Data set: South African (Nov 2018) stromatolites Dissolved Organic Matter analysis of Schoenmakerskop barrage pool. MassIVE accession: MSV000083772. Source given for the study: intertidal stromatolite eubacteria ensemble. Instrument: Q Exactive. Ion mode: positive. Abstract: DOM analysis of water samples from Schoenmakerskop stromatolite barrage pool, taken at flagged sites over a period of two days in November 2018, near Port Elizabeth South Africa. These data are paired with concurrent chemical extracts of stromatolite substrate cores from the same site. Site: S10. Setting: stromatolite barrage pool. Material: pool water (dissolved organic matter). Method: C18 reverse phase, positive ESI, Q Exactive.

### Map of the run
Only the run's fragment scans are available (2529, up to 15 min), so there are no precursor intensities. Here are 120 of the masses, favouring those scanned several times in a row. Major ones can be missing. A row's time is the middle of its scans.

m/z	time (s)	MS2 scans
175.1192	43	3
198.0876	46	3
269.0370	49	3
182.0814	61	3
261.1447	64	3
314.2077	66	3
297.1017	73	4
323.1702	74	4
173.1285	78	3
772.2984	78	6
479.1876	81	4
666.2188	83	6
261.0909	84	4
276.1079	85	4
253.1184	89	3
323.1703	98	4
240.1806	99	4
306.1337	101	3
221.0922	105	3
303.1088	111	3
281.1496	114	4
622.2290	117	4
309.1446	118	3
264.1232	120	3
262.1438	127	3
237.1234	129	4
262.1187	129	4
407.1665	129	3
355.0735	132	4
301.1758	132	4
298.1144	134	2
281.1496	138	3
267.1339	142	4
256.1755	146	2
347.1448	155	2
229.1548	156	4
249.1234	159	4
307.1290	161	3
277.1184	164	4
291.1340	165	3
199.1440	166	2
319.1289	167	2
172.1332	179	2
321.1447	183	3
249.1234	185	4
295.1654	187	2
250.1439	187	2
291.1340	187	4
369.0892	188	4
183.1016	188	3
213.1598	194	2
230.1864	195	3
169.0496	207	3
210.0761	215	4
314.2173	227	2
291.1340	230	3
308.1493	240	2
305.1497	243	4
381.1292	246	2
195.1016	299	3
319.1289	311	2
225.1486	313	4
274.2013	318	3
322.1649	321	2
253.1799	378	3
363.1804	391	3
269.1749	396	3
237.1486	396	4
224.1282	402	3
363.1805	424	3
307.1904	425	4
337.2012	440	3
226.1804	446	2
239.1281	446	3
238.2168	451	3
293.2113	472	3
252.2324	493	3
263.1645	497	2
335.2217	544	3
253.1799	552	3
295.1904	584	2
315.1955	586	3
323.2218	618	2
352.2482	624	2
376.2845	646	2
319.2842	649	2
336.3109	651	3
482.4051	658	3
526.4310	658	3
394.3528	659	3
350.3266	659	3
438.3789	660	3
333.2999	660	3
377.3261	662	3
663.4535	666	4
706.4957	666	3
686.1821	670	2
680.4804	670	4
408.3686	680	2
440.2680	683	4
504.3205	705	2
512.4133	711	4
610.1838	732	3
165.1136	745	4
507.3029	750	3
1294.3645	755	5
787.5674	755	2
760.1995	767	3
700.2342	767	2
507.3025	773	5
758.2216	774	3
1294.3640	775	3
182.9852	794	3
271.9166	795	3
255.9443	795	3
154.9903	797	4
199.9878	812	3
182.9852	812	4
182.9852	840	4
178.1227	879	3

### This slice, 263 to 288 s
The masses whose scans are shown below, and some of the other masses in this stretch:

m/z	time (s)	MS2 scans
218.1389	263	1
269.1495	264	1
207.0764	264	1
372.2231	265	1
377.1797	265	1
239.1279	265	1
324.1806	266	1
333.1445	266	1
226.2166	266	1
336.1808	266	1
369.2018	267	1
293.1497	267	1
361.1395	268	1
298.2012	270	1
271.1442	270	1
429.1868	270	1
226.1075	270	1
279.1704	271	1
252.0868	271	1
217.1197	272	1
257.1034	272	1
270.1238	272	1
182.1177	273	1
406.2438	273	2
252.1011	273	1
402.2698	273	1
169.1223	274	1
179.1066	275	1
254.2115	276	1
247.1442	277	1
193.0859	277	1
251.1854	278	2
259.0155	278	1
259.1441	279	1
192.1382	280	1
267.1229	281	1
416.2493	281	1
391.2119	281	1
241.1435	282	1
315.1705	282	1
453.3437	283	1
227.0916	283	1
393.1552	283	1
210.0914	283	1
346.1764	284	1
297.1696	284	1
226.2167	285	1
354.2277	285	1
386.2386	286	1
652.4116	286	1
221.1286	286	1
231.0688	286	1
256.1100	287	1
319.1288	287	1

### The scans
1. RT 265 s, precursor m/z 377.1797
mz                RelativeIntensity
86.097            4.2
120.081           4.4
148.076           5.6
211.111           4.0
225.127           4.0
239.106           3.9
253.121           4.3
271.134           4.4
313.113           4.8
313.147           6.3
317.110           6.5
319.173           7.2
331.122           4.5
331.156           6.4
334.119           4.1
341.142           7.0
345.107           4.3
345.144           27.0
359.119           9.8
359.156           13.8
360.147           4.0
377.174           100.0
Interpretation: Fragments with one fitting formula: 120.081 C8H10N+, 86.097 C5H12N+. No formula scored well. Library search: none.

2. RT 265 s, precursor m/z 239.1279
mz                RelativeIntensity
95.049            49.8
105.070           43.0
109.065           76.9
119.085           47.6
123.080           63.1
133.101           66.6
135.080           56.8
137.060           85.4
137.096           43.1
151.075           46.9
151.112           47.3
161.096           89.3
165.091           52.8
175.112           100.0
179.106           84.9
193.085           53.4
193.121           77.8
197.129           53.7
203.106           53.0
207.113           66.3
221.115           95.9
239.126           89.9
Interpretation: C13H19O4+; most likely C13H18O4 as [M+H]+. No structure assigned. (p = 0.84).
Peak formulas, by exact mass: 239.126 C13H19O4+ (precursor) | 203.106 C13H15O2+ (2 H2O lost) | 193.121 C12H17O2+ (CH2O2 lost) | 193.085 C11H13O3+ (C2H6O lost) | 179.106 C11H15O2+ (C2H4O2 lost) | 175.112 C12H15O+ (CH2O2 + H2O lost) | 165.091 C10H13O2+ (C3H6O2 lost) | 161.096 C11H13O+ (C2H6O3 lost) | 151.112 C10H15O+ (C3H4O3 lost) | 151.075 C9H11O2+ (C4H8O2 lost) | 137.096 C9H13O+ | 137.060 C8H9O2+ | 135.080 C9H11O+ | 133.101 C10H13+ | 123.080 C8H11O+ | 119.085 C9H11+ | 109.065 C7H9O+ | 105.070 C8H9+ | 95.049 C6H7O+

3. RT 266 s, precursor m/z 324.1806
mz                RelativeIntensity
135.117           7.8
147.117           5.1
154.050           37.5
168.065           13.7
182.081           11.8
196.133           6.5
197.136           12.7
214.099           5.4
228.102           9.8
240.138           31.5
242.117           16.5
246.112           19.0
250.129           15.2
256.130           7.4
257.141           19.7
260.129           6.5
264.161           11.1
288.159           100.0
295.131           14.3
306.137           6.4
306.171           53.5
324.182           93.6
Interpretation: C17H26NO5+; most likely C17H25NO5 as [M+H]+. No structure assigned. (p = 0.96).
Peak formulas, by exact mass: 324.182 C17H26NO5+ (precursor) | 306.171 C17H24NO4+ (H2O lost) | 288.159 C17H22NO3+ (2 H2O lost) | 257.141 C16H19NO2+• | 246.112 C14H16NO3+ | 242.117 C15H16NO2+ | 240.138 C16H18NO+ | 228.102 C14H14NO2+ | 196.133 C11H18NO2+ | 182.081 C9H12NO3+ | 168.065 C8H10NO3+ | 154.050 C7H8NO3+ | 147.117 C11H15+ | 135.117 C10H15+

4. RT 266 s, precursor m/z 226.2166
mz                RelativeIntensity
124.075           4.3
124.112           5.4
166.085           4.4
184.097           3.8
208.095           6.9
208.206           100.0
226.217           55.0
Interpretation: C14H28NO+; most likely C14H27NO as [M+H]+. No structure assigned. (p = 0.85).
Peak formulas, by exact mass: 226.217 C14H28NO+ (precursor) | 208.206 C14H26N+ (H2O lost) | 124.112 C8H14N+

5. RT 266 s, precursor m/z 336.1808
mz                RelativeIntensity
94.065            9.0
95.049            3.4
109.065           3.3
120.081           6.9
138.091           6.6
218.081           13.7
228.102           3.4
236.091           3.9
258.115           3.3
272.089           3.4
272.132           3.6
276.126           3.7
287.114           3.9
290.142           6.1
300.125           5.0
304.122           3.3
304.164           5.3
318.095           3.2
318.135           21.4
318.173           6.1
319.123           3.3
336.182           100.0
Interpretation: Ion formula probably C18H26NO5+.

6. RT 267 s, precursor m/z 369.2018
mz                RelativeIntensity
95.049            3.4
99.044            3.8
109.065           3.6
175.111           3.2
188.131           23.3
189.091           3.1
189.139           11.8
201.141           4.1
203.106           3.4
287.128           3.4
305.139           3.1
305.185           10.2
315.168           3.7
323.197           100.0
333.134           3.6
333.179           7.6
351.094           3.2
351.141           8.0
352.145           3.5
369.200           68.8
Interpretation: C18H29N2O6+; most likely C18H28N2O6 as [M+H]+. No structure assigned. (p = 0.97).
Peak formulas, by exact mass: 369.200 C18H29N2O6+ (precursor) | 323.197 C17H27N2O4+ (CH2O2 lost) | 305.185 C17H25N2O3+ (CH2O2 + H2O lost) | 189.139 C12H17N2+ | 188.131 C12H16N2+•

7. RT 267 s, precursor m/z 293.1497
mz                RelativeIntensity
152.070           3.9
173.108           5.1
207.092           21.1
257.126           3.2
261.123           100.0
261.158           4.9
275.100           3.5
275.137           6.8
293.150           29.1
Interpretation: C15H21N2O4+; most likely C15H20N2O4 as [M+H]+. No structure assigned. (p = 0.73).
Peak formulas, by exact mass: 293.150 C15H21N2O4+ (precursor) | 261.123 C14H17N2O3+ (CH4O lost) | 207.092 C14H11N2+ | 173.108 C11H13N2+

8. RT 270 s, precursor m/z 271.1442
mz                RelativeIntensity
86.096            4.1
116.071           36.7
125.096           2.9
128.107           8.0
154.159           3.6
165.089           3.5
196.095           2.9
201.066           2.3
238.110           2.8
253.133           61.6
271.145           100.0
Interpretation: Ion formula probably C16H19N2O2+. (p = 0.86).
Peak formulas, by exact mass: 271.145 C16H19N2O2+ (precursor) | 253.133 C16H17N2O+ (H2O lost) | 128.107 C7H14NO+ | 125.096 C8H13O+ | 116.071 C5H10NO2+ | 86.096 C5H12N+

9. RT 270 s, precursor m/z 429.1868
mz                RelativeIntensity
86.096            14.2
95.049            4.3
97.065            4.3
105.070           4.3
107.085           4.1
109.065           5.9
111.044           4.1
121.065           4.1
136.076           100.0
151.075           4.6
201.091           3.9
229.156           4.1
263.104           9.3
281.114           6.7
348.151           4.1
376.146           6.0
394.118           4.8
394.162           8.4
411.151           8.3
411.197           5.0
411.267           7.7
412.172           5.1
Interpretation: Ion formula probably C19H29N2O9+. Another ion of the same compound would help confirm this. (p = 0.76).
Peak formulas, by exact mass: 281.114 C13H17N2O5+ | 229.156 C11H21N2O3+ | 151.075 C9H11O2+ | 136.076 C8H10NO+ | 121.065 C8H9O+ | 111.044 C6H7O2+ | 109.065 C7H9O+ | 107.085 C8H11+ | 105.070 C8H9+ | 97.065 C6H9O+ | 95.049 C6H7O+ | 86.096 C5H12N+

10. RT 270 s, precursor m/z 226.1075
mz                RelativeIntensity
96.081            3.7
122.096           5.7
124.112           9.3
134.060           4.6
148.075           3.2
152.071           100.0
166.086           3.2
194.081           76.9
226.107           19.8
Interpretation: Ion formula C11H16NO4+; adduct and structure open. (p = 1.00).
Peak formulas, by exact mass: 226.107 C11H16NO4+ (precursor) | 194.081 C10H12NO3+ (CH4O lost) | 152.071 C8H10NO2+ (C3H6O2 lost) | 134.060 C8H8NO+ (C3H8O3 lost) | 124.112 C8H14N+ | 122.096 C8H12N+

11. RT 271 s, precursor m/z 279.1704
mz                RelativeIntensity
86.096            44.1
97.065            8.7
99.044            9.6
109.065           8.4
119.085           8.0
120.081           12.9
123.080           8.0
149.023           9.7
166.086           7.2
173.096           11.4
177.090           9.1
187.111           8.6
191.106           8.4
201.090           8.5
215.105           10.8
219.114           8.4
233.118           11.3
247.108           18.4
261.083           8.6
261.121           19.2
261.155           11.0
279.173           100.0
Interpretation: Fragments with one fitting formula: 166.086 C9H12NO2+, 123.080 C8H11O+, 120.081 C8H10N+, 119.085 C9H11+, 109.065 C7H9O+, 99.044 C5H7O2+, 97.065 C6H9O+, 86.096 C5H12N+. No formula scored well. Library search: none.

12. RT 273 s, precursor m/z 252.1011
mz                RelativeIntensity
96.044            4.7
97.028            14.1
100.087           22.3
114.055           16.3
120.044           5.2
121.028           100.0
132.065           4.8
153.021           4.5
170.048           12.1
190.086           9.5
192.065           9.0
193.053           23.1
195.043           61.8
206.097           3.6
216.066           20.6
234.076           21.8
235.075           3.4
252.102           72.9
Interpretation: [M+H]+ of C11H14ClN5: Cycloguanil, CC1(C)N=C(N)N=C(N)N1c1ccc(Cl)cc1, or an isomer much like it. (p = 0.93).
Peak formulas, by exact mass: 252.102 C11H15ClN5+ (precursor) | 195.043 C8H8ClN4+ (C3H7N lost) | 193.053 C10H10ClN2+ (CH5N3 lost) | 170.048 C7H9ClN3+ (C4H6N2 lost) | 153.021 C7H6ClN2+ (C4H9N3 lost) | 100.087 C4H10N3+
Chance of each structure for C11H14ClN5 [M+H]+: Cycloguanil, CC1(C)N=C(N)N=C(N)N1c1ccc(Cl)cc1 (0.46) | 1-(3-chlorophenyl)-6,6-dimethyl-1,3,5-triazine-2,4-diamine, CC1(C)N=C(N)N=C(N)N1c1cccc(Cl)c1 (0.07) | something else (0.47)

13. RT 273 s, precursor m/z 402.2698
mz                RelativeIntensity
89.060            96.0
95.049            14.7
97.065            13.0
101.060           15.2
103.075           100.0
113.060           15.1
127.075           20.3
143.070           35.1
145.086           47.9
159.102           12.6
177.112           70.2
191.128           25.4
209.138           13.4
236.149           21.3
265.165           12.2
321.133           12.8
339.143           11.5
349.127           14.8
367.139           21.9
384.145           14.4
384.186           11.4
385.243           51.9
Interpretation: C17H40NO9+; most likely C17H36O9 as [M+NH4]+. No structure assigned. (p = 0.93).
Peak formulas, by exact mass: 385.243 C17H37O9+ (NH3 lost) | 209.138 C9H21O5+ | 191.128 C9H19O4+ | 177.112 C8H17O4+ | 159.102 C8H15O3+ | 145.086 C7H13O3+ | 143.070 C7H11O3+ | 127.075 C7H11O2+ | 113.060 C6H9O2+ | 103.075 C5H11O2+ | 101.060 C5H9O2+ | 97.065 C6H9O+ | 95.049 C6H7O+ | 89.060 C4H9O2+

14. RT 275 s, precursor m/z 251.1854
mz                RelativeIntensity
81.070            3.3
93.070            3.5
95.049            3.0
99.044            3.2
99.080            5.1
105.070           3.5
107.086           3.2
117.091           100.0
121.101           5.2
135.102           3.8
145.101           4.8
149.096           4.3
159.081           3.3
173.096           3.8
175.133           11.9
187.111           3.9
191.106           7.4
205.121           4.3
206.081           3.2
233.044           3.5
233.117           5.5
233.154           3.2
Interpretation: C12H27O5+; most likely C12H26O5 as [M+H]+. No structure assigned. (p = 0.98). Likely class: Organooxygen compounds.
Peak formulas, by exact mass: 175.133 C9H19O3+ (C3H8O2 lost) | 149.096 C10H13O+ | 117.091 C6H13O2+ | 99.080 C6H11O+

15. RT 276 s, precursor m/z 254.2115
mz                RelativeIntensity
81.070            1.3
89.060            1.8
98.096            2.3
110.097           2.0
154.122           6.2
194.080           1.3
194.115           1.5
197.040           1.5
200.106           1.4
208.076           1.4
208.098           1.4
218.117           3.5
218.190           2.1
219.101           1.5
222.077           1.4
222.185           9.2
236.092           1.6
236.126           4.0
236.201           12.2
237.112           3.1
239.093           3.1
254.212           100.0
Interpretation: Ion formula C15H28NO2+; adduct and structure open. (p = 0.98).
Peak formulas, by exact mass: 254.212 C15H28NO2+ (precursor) | 236.201 C15H26NO+ (H2O lost) | 222.185 C14H24NO+ (CH4O lost) | 218.190 C15H24N+ (2 H2O lost) | 154.122 C9H16NO+ | 110.097 C7H12N+ | 98.096 C6H12N+ | 81.070 C6H9+

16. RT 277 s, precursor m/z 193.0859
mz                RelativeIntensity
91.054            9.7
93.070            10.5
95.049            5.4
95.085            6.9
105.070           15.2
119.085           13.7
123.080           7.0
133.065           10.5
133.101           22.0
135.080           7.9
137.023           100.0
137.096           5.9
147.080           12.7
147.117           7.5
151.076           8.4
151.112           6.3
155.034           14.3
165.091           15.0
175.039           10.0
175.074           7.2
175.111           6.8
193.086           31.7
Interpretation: Ion formula C11H13O3+; adduct and structure open. (p = 1.00).
Peak formulas, by exact mass: 193.086 C11H13O3+ (precursor) | 165.091 C10H13O2+ (CO lost) | 151.076 C9H11O2+ (C2H2O lost) | 147.080 C10H11O+ (CH2O2 lost) | 137.096 C9H13O+ (C2O2 lost) | 137.023 C7H5O3+ (C4H8 lost) | 135.080 C9H11O+ (C2H2O2 lost) | 133.065 C9H9O+ (C2H4O2 lost) | 123.080 C8H11O+ (C3H2O2 lost) | 119.085 C9H11+ (C2H2O3 lost) | 105.070 C8H9+ (C3H4O3 lost) | 95.085 C7H11+ (C4H2O3 lost) | 95.049 C6H7O+ (C5H6O2 lost) | 93.070 C7H9+ | 91.054 C7H7+

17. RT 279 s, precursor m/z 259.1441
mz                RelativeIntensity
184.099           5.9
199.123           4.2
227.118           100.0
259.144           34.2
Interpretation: C15H19N2O2+; most likely C15H18N2O2 as [M+H]+. No structure assigned. (p = 0.86).
Peak formulas, by exact mass: 259.144 C15H19N2O2+ (precursor) | 227.118 C14H15N2O+ (CH4O lost) | 199.123 C13H15N2+ (C2H4O2 lost)

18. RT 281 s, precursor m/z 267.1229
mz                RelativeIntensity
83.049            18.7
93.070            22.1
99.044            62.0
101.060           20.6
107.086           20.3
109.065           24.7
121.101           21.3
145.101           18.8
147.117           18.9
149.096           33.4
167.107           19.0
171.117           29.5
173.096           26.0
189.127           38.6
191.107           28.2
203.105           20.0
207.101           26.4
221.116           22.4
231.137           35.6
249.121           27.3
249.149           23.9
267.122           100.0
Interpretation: Ion formula C14H19O5+; adduct and structure open. (p = 0.97).
Peak formulas, by exact mass: 267.122 C14H19O5+ (precursor) | 207.101 C12H15O3+ (C2H4O2 lost) | 191.107 C12H15O2+ (C2H4O3 lost) | 189.127 C13H17O+ (CH2O4 lost) | 173.096 C12H13O+ (C2H6O4 lost) | 171.117 C13H15+ (CH4O5 lost) | 167.107 C10H15O2+ | 149.096 C10H13O+ | 147.117 C11H15+ | 145.101 C11H13+ | 109.065 C7H9O+ | 107.086 C8H11+ | 101.060 C5H9O2+ | 99.044 C5H7O2+ | 93.070 C7H9+ | 83.049 C5H7O+

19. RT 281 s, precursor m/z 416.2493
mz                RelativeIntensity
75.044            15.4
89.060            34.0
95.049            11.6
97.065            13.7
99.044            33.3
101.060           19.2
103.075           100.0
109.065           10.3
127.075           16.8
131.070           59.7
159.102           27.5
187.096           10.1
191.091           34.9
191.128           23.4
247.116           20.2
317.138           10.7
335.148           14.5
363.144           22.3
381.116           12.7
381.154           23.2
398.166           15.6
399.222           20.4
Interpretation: C17H38NO10+; most likely C17H34O10 as [M+NH4]+. No structure assigned. (p = 0.93).
Peak formulas, by exact mass: 399.222 C17H35O10+ (NH3 lost) | 191.128 C9H19O4+ | 191.091 C8H15O5+ | 187.096 C9H15O4+ | 159.102 C8H15O3+ | 131.070 C6H11O3+ | 127.075 C7H11O2+ | 109.065 C7H9O+ | 103.075 C5H11O2+ | 101.060 C5H9O2+ | 99.044 C5H7O2+ | 97.065 C6H9O+ | 95.049 C6H7O+ | 89.060 C4H9O2+ | 75.044 C3H7O2+

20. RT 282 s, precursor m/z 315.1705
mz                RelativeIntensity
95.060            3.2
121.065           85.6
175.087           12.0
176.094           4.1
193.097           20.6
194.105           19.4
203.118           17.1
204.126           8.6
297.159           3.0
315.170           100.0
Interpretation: C18H23N2O3+; most likely C18H22N2O3 as [M+H]+. No structure assigned. (p = 0.77).
Peak formulas, by exact mass: 315.170 C18H23N2O3+ (precursor) | 204.126 C12H16N2O+• | 203.118 C12H15N2O+ | 194.105 C10H14N2O2+• | 193.097 C10H13N2O2+ | 175.087 C10H11N2O+ | 121.065 C8H9O+

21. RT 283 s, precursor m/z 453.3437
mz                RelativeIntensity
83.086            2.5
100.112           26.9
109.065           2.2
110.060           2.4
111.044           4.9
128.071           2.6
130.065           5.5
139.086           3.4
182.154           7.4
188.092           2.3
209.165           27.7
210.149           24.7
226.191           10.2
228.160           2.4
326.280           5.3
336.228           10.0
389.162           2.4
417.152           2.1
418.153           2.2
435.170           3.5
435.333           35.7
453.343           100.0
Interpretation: Ion formula C24H45N4O4+; adduct and structure open. (p = 1.00).
Peak formulas, by exact mass: 453.343 C24H45N4O4+ (precursor) | 435.333 C24H43N4O3+ (H2O lost) | 336.228 C18H30N3O3+ | 326.280 C18H36N3O2+ | 228.160 C12H22NO3+ | 226.191 C12H24N3O+ | 210.149 C12H20NO2+ | 209.165 C12H21N2O+ | 188.092 C8H14NO4+ | 182.154 C11H20NO+ | 139.086 C7H11N2O+ | 130.065 C9H8N+ | 128.071 C6H10NO2+ | 111.044 C6H7O2+ | 110.060 C6H8NO+ | 109.065 C7H9O+ | 100.112 C6H14N+ | 83.086 C6H11+

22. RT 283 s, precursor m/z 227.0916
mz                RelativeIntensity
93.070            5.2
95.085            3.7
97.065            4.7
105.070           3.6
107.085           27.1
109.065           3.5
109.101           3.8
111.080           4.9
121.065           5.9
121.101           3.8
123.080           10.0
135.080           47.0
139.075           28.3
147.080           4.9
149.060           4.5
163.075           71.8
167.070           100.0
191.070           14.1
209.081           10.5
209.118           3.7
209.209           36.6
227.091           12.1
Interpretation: C11H15O5+; most likely C11H14O5 as [M+H]+. No structure assigned. (p = 0.95).
Peak formulas, by exact mass: 227.091 C11H15O5+ (precursor) | 209.081 C11H13O4+ (H2O lost) | 191.070 C11H11O3+ (2 H2O lost) | 167.070 C9H11O3+ (C2H4O2 lost) | 163.075 C10H11O2+ (CH2O2 + H2O lost) | 149.060 C9H9O2+ (C2H6O3 lost) | 147.080 C10H11O+ (CH4O4 lost) | 139.075 C8H11O2+ (C3H4O3 lost) | 135.080 C9H11O+ (C2H4O4 lost) | 123.080 C8H11O+ | 121.065 C8H9O+ | 111.080 C7H11O+ | 107.085 C8H11+ | 97.065 C6H9O+ | 93.070 C7H9+
Chance of each structure for C11H14O5 [M+H]+: O=C1CC2CCCC3CC4OOC23C(O1)O4 (0.28) | 3-(3-methylfuran-2,5-diyl)-dipropionic acid, Cc1cc(CCC(=O)O)oc1CCC(=O)O (0.04) | something else (0.68)

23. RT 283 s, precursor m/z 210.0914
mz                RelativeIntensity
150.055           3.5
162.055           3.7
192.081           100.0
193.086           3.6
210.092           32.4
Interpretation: C14H12NO+; most likely C14H11NO as [M+H]+. No structure assigned. (p = 0.95).
Peak formulas, by exact mass: 210.092 C14H12NO+ (precursor) | 192.081 C14H10N+ (H2O lost)
Chance of each structure for C14H11NO [M+H]+: N-hydroxy-2-aminoanthracene, ONc1ccc2cc3ccccc3cc2c1 (0.21) | phenanthridin-6-ylmethanol, OCc1nc2ccccc2c2ccccc12 (0.05) | something else (0.74)

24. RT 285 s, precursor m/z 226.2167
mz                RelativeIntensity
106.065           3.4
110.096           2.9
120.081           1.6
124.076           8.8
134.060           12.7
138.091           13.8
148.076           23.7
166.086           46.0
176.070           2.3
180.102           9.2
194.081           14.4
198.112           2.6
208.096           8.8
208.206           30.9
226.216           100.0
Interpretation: Ion formula probably C14H28NO+. A better scan would help confirm this.

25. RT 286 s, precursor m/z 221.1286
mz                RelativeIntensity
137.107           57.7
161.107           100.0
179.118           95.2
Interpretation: C12H17N2O2+; most likely C12H16N2O2 as [M+H]+. No structure assigned. (p = 1.00). Likely class: Benzene and substituted derivatives.
Peak formulas, by exact mass: 179.118 C10H15N2O+ (C2H2O lost) | 161.107 C10H13N2+ (C2H4O2 lost) | 137.107 C8H13N2+ (C4H4O2 lost)

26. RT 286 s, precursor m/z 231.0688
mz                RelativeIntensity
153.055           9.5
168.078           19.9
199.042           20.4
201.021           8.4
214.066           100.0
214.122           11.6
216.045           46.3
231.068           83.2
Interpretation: C10H15O4S+; most likely C10H14O4S as [M+H]+. No structure assigned. (p = 0.98). Likely class: Benzene and substituted derivatives.
Peak formulas, by exact mass: 231.068 C10H15O4S+ (precursor) | 216.045 C9H12O4S+• | 214.066 C10H14O3S+• | 201.021 C8H9O4S+ (C2H6 lost) | 199.042 C9H11O3S+ (CH4O lost) | 168.078 C9H12O3+• | 153.055 C8H9O3+ (C2H6OS lost)
Chance of each structure for C10H14O4S [M+H]+: 1,2,3-trimethoxy-5-methylsulfinylbenzene, COc1cc(S(C)=O)cc(OC)c1OC (0.14) | COc1cc(OC)c([S+](C)[O-])cc1OC (in silico) (0.09) | COc1cc([S+](C)[O-])c(C)c(O)c1OC (in silico) (0.03) | something else (0.74)

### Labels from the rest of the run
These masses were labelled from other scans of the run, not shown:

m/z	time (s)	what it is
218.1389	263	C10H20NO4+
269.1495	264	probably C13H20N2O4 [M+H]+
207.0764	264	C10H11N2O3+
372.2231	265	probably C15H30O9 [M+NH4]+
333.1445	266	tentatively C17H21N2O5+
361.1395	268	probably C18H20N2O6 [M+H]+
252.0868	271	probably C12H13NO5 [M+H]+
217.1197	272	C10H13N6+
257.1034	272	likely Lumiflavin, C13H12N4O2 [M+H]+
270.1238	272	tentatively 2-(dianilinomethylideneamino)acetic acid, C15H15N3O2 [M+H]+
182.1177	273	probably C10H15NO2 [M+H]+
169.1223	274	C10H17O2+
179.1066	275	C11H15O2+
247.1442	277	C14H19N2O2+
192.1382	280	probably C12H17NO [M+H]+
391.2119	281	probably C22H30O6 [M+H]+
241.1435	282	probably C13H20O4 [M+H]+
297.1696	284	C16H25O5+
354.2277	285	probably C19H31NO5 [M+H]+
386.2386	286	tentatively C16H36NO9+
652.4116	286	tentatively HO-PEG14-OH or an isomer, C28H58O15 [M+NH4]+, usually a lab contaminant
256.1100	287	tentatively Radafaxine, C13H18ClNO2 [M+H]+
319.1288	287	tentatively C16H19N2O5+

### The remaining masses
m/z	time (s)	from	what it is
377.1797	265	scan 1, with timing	probably [M+Na]+ of the molecule that gives 372.2231 (C15H30O9)
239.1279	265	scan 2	probably C13H18O4 [M+H]+
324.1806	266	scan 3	probably C17H25NO5 [M+H]+
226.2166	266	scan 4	probably C14H27NO [M+H]+
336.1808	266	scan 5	tentatively C18H26NO5+
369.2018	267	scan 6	probably C18H28N2O6 [M+H]+
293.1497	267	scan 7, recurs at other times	probably C15H20N2O4 [M+H]+ (perhaps background, or a peak's tail)
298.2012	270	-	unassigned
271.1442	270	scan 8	tentatively C16H19N2O2+
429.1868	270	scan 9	tentatively C19H29N2O9+
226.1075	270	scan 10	C11H16NO4+
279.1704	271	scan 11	unassigned
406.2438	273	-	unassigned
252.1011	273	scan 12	Cycloguanil or an isomer, C11H14ClN5 [M+H]+
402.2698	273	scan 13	probably C17H36O9 [M+NH4]+
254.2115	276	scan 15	C15H28NO2+
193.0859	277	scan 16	C11H13O3+
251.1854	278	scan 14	probably C12H26O5 [M+H]+
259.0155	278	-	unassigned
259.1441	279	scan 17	probably C15H18N2O2 [M+H]+
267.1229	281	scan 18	C14H19O5+
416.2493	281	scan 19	probably C17H34O10 [M+NH4]+
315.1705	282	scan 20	probably C18H22N2O3 [M+H]+
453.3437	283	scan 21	C24H45N4O4+
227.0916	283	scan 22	probably C11H14O5 [M+H]+
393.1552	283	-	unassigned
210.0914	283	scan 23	probably C14H11NO [M+H]+
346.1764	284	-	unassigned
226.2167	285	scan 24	tentatively C14H28NO+
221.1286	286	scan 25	probably C12H16N2O2 [M+H]+
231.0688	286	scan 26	probably C10H14O4S [M+H]+

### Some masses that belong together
- At 265 s, 2 masses probably come from one molecule, C15H30O9: 372.2231 [M+NH4]+ and 377.1797 [M+Na]+.